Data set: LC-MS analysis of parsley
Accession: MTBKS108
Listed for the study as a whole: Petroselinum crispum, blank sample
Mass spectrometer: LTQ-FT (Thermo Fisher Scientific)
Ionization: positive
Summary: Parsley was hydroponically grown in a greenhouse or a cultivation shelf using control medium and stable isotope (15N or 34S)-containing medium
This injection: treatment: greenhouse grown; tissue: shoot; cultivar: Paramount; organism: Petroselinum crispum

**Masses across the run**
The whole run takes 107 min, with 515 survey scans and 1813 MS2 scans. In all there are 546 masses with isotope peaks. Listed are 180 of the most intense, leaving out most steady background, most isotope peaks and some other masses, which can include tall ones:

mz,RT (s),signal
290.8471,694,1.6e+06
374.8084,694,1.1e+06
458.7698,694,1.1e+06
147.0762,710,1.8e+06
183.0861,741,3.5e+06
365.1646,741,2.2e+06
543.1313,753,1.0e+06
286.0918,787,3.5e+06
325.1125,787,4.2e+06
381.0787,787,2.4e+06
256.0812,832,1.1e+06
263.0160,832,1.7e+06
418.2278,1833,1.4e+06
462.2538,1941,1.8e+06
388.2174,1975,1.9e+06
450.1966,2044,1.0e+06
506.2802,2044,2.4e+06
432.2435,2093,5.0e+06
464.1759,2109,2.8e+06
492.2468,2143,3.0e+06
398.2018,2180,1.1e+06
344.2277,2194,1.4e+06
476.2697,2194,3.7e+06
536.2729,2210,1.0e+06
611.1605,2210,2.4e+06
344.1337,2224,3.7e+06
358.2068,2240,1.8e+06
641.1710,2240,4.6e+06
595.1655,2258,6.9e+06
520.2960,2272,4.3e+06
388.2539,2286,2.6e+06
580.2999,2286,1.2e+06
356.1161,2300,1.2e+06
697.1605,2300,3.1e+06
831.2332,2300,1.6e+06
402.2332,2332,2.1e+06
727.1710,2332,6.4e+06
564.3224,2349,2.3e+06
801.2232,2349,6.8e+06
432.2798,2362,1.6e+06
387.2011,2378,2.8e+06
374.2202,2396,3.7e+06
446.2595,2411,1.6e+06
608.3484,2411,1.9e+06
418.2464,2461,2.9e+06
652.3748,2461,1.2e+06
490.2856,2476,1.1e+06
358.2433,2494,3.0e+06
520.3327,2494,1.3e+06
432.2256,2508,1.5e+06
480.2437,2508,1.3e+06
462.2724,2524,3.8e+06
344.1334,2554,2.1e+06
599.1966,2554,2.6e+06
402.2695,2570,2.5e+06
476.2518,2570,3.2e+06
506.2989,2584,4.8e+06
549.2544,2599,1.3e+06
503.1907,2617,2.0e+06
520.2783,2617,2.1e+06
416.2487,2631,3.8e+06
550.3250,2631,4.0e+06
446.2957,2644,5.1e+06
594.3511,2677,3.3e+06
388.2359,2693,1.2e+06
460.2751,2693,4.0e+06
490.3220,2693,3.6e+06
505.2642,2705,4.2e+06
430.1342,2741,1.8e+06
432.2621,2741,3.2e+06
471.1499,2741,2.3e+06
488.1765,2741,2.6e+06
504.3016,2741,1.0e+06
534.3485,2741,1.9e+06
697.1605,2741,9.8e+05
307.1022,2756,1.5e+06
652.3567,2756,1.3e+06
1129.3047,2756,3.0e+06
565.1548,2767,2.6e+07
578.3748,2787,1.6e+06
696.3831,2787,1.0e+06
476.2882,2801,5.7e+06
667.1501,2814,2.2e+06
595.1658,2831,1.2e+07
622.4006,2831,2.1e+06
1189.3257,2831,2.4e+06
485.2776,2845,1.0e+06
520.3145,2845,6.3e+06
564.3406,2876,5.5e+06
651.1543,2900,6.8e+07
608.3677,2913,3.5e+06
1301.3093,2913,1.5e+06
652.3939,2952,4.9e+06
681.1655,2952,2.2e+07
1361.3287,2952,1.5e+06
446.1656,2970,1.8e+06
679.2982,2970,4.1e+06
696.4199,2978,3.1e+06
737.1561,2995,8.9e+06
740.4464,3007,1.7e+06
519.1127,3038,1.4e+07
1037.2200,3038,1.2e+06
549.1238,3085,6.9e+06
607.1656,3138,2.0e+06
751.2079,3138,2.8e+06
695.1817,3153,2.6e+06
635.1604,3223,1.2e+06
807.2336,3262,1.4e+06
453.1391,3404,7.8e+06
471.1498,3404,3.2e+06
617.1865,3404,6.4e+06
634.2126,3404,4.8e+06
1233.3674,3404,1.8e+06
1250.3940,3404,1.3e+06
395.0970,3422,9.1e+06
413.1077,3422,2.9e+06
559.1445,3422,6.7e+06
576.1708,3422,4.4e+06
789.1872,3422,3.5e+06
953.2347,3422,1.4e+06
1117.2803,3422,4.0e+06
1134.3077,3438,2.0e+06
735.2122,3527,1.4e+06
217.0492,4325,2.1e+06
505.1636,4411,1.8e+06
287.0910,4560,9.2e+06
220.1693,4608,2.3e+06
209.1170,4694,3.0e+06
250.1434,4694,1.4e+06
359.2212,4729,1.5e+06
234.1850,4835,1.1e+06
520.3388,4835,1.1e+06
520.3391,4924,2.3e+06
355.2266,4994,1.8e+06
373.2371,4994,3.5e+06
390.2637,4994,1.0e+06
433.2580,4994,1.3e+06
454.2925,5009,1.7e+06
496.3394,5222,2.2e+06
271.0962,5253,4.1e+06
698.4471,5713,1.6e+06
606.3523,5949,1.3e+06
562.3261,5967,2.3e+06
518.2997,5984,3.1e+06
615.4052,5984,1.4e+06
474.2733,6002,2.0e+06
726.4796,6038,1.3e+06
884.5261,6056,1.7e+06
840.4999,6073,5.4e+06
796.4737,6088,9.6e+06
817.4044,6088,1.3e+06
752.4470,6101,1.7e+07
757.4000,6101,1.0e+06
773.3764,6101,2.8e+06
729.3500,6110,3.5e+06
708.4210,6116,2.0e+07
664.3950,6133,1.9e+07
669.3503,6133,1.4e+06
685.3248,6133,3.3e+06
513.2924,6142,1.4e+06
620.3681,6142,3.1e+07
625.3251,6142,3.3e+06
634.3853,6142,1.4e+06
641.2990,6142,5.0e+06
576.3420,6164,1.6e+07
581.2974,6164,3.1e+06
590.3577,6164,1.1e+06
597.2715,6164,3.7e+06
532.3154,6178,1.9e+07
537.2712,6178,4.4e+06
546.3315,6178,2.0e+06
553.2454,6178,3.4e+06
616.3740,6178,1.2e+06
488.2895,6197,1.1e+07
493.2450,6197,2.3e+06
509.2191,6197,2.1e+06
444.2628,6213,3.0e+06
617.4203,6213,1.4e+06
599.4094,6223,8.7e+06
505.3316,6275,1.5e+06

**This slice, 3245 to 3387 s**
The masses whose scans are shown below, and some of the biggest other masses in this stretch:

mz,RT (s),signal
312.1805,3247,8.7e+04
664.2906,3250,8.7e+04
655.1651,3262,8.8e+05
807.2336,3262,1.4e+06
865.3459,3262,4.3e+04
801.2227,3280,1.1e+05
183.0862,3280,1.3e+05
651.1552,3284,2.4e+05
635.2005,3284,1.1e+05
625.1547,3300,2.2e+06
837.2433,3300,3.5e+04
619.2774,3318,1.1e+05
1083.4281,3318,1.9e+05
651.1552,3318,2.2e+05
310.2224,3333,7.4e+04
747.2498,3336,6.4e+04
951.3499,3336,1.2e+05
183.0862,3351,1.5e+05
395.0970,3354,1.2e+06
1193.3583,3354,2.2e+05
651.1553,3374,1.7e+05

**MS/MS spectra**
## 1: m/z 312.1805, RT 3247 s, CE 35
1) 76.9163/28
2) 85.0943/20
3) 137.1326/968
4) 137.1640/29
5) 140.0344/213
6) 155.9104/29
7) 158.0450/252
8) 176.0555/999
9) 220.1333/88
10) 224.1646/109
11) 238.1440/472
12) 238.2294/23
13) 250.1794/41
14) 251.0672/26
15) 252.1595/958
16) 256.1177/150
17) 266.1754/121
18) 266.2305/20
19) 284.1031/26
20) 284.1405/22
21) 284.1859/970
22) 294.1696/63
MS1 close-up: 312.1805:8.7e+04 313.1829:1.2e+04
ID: Likely formula C16H25NO5 ([M+H]+, ion C16H26NO5+).
Peak formulas, by exact mass: 137.1326 = C10H17+ | 140.0344 = C6H6NO3+ | 158.0450 = C6H8NO4+ | 176.0555 = C6H10NO5+ | 220.1333 = C13H18NO2+ (C3H8O3 lost) | 224.1646 = C13H22NO2+ (C3H4O3 lost) | 238.1440 = C13H20NO3+ (C3H6O2 lost) | 250.1794 = C15H24NO2+ (CH2O3 lost) | 252.1595 = C14H22NO3+ (C2H4O2 lost) | 256.1177 = C12H18NO5+ (C4H8 lost) | 266.1754 = C15H24NO3+ (CH2O2 lost) | 284.1859 = C15H26NO4+ (CO lost) | 294.1696 = C16H24NO4+ (H2O lost)

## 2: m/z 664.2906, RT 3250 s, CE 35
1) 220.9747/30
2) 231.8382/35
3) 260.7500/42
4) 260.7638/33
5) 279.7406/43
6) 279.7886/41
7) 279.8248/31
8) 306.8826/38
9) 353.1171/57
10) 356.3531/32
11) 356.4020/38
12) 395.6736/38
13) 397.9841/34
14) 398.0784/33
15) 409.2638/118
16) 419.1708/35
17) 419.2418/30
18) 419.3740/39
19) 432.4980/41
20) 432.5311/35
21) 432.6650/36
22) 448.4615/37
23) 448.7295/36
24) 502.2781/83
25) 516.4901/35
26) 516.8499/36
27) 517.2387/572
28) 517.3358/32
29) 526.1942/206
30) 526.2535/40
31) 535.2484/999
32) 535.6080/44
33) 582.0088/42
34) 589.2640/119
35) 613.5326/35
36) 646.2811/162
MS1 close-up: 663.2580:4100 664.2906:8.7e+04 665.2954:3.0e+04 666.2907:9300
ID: Losses from the precursor: H2O to 646.2811, C5H7NO3 to 535.2484.

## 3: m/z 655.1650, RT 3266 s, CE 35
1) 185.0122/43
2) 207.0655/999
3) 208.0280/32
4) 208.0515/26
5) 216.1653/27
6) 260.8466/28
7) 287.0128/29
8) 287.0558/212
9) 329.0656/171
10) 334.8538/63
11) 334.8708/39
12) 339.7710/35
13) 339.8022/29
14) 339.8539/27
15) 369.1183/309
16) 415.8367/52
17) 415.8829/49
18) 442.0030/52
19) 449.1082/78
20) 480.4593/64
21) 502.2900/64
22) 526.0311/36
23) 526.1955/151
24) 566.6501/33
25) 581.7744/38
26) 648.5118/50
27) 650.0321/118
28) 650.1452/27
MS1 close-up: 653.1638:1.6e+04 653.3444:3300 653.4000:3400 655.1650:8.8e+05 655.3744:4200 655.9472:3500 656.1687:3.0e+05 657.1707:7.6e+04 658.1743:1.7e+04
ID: Best ion formula, uncertain: C32H31O15+.
Candidates for C32H30O15 [M+H]+, with the chance of each: COc1cc(C=CC(=O)Oc2cc3oc(-c4ccc(O)cc4)cc(=O)c3c(O)c2OC2OC(CO)C(O)C(O)C2O)cc(OC)c1O (8%) | COc1cc(C=CC(=O)OC2C(CO)OC(Oc3cc4c(O)cc(=O)cc-4oc3-c3ccc(O)c(O)c3)C(O)C2O)cc(OC)c1O (4%) | other (88%)
Peak formulas, by exact mass: 207.0655 = C11H11O4+ | 287.0558 = C15H11O6+ | 329.0656 = C17H13O7+ | 369.1183 = C17H21O9+ | 449.1082 = C21H21O11+

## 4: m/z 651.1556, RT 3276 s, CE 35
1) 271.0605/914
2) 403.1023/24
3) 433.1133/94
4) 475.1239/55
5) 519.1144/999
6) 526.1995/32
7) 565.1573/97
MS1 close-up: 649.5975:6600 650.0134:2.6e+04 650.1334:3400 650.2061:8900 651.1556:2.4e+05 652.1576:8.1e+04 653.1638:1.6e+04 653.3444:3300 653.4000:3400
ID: Likely formula C29H30O17 ([M+H]+, ion C29H31O17+).
Peak formulas, by exact mass: 271.0605 = C15H11O5+ | 433.1133 = C21H21O10+ | 475.1239 = C23H23O11+ | 519.1144 = C24H23O13+ | 565.1573 = C26H29O14+ (C3H2O3 lost)

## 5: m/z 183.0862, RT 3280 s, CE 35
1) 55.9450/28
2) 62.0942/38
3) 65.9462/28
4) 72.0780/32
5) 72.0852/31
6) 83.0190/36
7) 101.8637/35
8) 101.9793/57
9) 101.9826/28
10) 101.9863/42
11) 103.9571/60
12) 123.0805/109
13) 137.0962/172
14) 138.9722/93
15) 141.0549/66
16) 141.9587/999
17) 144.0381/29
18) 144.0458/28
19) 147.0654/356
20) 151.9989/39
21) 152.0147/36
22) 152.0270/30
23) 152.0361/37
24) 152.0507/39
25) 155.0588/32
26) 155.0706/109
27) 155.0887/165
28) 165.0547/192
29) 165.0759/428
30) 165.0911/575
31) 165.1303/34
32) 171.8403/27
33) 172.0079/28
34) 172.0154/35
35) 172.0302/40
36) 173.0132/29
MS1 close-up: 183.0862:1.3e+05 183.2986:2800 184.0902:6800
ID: Ion formula C6H15O6+; adduct and structure open. Much of the strong signal is not assigned to this ion.

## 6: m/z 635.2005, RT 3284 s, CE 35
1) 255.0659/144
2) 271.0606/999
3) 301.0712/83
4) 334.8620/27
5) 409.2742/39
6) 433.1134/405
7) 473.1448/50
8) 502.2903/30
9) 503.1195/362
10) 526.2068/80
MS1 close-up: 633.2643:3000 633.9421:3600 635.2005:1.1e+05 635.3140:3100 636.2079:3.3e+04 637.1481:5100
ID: Ranked ion formulas (unconfirmed): C34H32N2NaO9+, score 0.16.

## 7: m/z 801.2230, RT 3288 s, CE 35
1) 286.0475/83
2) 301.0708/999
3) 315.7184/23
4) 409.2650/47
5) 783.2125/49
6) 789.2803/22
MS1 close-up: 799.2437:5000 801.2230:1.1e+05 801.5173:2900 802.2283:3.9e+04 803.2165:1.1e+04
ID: Best ion formula, uncertain: C38H41O19+.
Peak formulas, by exact mass: 301.0708 = C16H13O6+ | 783.2125 = C38H39O18+ (H2O lost)

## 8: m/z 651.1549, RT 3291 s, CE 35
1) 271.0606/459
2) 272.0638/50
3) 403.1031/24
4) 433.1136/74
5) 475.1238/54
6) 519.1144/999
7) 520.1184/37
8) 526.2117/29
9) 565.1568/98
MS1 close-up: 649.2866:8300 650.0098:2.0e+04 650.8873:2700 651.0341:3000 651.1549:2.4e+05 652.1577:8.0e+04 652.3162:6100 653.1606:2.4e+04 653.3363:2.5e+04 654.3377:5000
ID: Likely formula C29H30O17 ([M+H]+, ion C29H31O17+).
Peak formulas, by exact mass: 271.0606 = C15H11O5+ | 433.1136 = C21H21O10+ | 475.1238 = C23H23O11+ | 519.1144 = C24H23O13+ | 565.1568 = C26H29O14+ (C3H2O3 lost)

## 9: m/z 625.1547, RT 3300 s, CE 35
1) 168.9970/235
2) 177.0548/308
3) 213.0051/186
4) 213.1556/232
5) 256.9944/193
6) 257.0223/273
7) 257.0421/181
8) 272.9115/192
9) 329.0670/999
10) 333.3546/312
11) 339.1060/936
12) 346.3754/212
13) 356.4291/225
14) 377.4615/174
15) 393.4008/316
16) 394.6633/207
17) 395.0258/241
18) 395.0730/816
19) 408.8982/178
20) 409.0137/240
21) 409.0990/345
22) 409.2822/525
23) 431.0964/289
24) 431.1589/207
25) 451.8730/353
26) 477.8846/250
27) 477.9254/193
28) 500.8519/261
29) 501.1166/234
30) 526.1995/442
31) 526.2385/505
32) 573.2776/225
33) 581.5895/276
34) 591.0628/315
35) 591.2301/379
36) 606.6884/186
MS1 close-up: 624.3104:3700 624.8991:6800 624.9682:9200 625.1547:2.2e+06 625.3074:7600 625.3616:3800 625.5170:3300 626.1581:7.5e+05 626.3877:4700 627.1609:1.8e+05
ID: Best ion formula, uncertain: C31H29O14+. Much of the strong signal is not assigned to this ion.

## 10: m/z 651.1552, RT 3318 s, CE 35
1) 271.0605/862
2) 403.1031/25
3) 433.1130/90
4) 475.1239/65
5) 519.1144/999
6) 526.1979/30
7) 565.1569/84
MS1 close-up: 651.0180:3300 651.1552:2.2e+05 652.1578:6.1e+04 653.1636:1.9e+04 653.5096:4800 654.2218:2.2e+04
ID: Likely formula C29H30O17 ([M+H]+, ion C29H31O17+).
Peak formulas, by exact mass: 271.0605 = C15H11O5+ | 433.1130 = C21H21O10+ | 475.1239 = C23H23O11+ | 519.1144 = C24H23O13+ | 565.1569 = C26H29O14+ (C3H2O3 lost)

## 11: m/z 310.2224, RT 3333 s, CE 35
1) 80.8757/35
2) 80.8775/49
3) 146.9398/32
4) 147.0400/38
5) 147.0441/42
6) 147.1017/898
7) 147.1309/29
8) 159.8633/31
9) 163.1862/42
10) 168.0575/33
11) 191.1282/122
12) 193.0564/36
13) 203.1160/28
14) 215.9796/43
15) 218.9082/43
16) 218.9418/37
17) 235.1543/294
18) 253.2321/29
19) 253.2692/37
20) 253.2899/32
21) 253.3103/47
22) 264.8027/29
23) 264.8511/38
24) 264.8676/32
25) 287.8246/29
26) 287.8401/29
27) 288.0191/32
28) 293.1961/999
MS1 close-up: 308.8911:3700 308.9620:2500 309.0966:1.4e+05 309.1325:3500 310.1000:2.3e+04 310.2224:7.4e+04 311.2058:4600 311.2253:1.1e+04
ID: Best ion formula, uncertain: C14H32NO6+.
Peak formulas, by exact mass: 147.1017 = C7H15O3+ | 191.1282 = C9H19O4+ | 235.1543 = C11H23O5+ (C3H9NO lost) | 293.1961 = C14H29O6+ (NH3 lost)

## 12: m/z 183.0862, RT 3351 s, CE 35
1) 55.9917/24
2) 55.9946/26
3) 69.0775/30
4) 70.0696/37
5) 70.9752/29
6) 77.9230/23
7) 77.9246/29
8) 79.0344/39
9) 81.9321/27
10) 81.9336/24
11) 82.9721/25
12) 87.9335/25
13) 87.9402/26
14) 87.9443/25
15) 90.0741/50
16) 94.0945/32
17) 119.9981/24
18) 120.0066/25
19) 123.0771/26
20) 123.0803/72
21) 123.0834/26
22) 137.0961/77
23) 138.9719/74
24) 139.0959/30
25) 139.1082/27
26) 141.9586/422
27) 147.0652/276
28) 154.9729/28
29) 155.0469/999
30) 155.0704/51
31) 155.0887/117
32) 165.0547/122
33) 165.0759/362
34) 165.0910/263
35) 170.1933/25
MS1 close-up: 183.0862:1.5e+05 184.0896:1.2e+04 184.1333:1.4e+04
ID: Best ion formula, uncertain: C6H15O6+. The call may need more than this one scan. Much of the strong signal is not assigned to this ion.

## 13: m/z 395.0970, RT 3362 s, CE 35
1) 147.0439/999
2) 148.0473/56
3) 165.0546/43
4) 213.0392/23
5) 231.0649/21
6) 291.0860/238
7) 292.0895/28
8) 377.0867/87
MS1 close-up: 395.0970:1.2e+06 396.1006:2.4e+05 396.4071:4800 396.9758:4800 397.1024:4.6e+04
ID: Ion formula C18H19O10+; adduct and structure open.
Peak formulas, by exact mass: 147.0439 = C9H7O2+ | 165.0546 = C9H9O3+ | 291.0860 = C15H15O6+ | 377.0867 = C18H17O9+ (H2O lost)

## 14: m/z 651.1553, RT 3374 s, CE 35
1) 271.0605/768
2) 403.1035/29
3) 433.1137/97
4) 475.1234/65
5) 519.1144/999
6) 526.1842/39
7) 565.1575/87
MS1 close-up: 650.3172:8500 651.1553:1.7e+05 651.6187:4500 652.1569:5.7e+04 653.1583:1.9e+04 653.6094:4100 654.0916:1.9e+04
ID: Likely formula C29H30O17 ([M+H]+, ion C29H31O17+).
Peak formulas, by exact mass: 271.0605 = C15H11O5+ | 433.1137 = C21H21O10+ | 475.1234 = C23H23O11+ | 519.1144 = C24H23O13+ | 565.1575 = C26H29O14+ (C3H2O3 lost)

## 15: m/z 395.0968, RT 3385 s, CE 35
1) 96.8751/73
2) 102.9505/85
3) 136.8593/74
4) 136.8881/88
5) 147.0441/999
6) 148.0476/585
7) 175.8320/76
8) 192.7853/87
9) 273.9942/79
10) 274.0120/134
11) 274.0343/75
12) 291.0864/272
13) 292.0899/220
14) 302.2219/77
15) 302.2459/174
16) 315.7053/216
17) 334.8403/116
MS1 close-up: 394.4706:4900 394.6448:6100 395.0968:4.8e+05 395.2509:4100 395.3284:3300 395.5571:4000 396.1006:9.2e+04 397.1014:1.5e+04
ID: Likely formula C18H20O11 ([M+H-H2O]+, ion C18H19O10+). This scan alone may not settle the call.
Candidates for C18H20O11 [M+H-H2O]+, with the chance of each: O=C(O)CC(=O)OCC1OC(O)C(OC(=O)C=Cc2ccc(O)cc2)C(O)C1O (in silico) (13%) | other (87%)
Peak formulas, by exact mass: 147.0441 = C9H7O2+ | 291.0864 = C15H15O6+

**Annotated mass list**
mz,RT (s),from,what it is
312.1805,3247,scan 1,probably C16H25NO5 [M+H]+
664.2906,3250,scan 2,no label
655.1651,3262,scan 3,tentatively C32H31O15+
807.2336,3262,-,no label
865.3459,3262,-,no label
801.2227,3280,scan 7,tentatively C38H41O19+
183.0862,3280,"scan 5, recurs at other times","probably C6H15O6+ (the spectrum may be mixed) (perhaps background, or a peak's tail)"
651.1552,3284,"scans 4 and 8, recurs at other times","probably C29H30O17 [M+H]+ (perhaps background, or a peak's tail)"
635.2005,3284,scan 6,no label
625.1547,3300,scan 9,tentatively C31H29O14+ (the spectrum may be mixed)
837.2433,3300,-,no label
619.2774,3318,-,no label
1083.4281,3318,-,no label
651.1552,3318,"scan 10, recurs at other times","probably C29H30O17 [M+H]+ (perhaps background, or a peak's tail)"
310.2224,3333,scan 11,tentatively C14H32NO6+
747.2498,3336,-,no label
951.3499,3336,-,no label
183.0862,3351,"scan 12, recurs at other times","tentatively C6H15O6+ (the spectrum may be mixed) (perhaps background, or a peak's tail)"
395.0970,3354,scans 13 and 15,probably C18H20O11 [M+H-H2O]+
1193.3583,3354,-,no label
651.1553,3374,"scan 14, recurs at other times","probably C29H30O17 [M+H]+ (perhaps background, or a peak's tail)"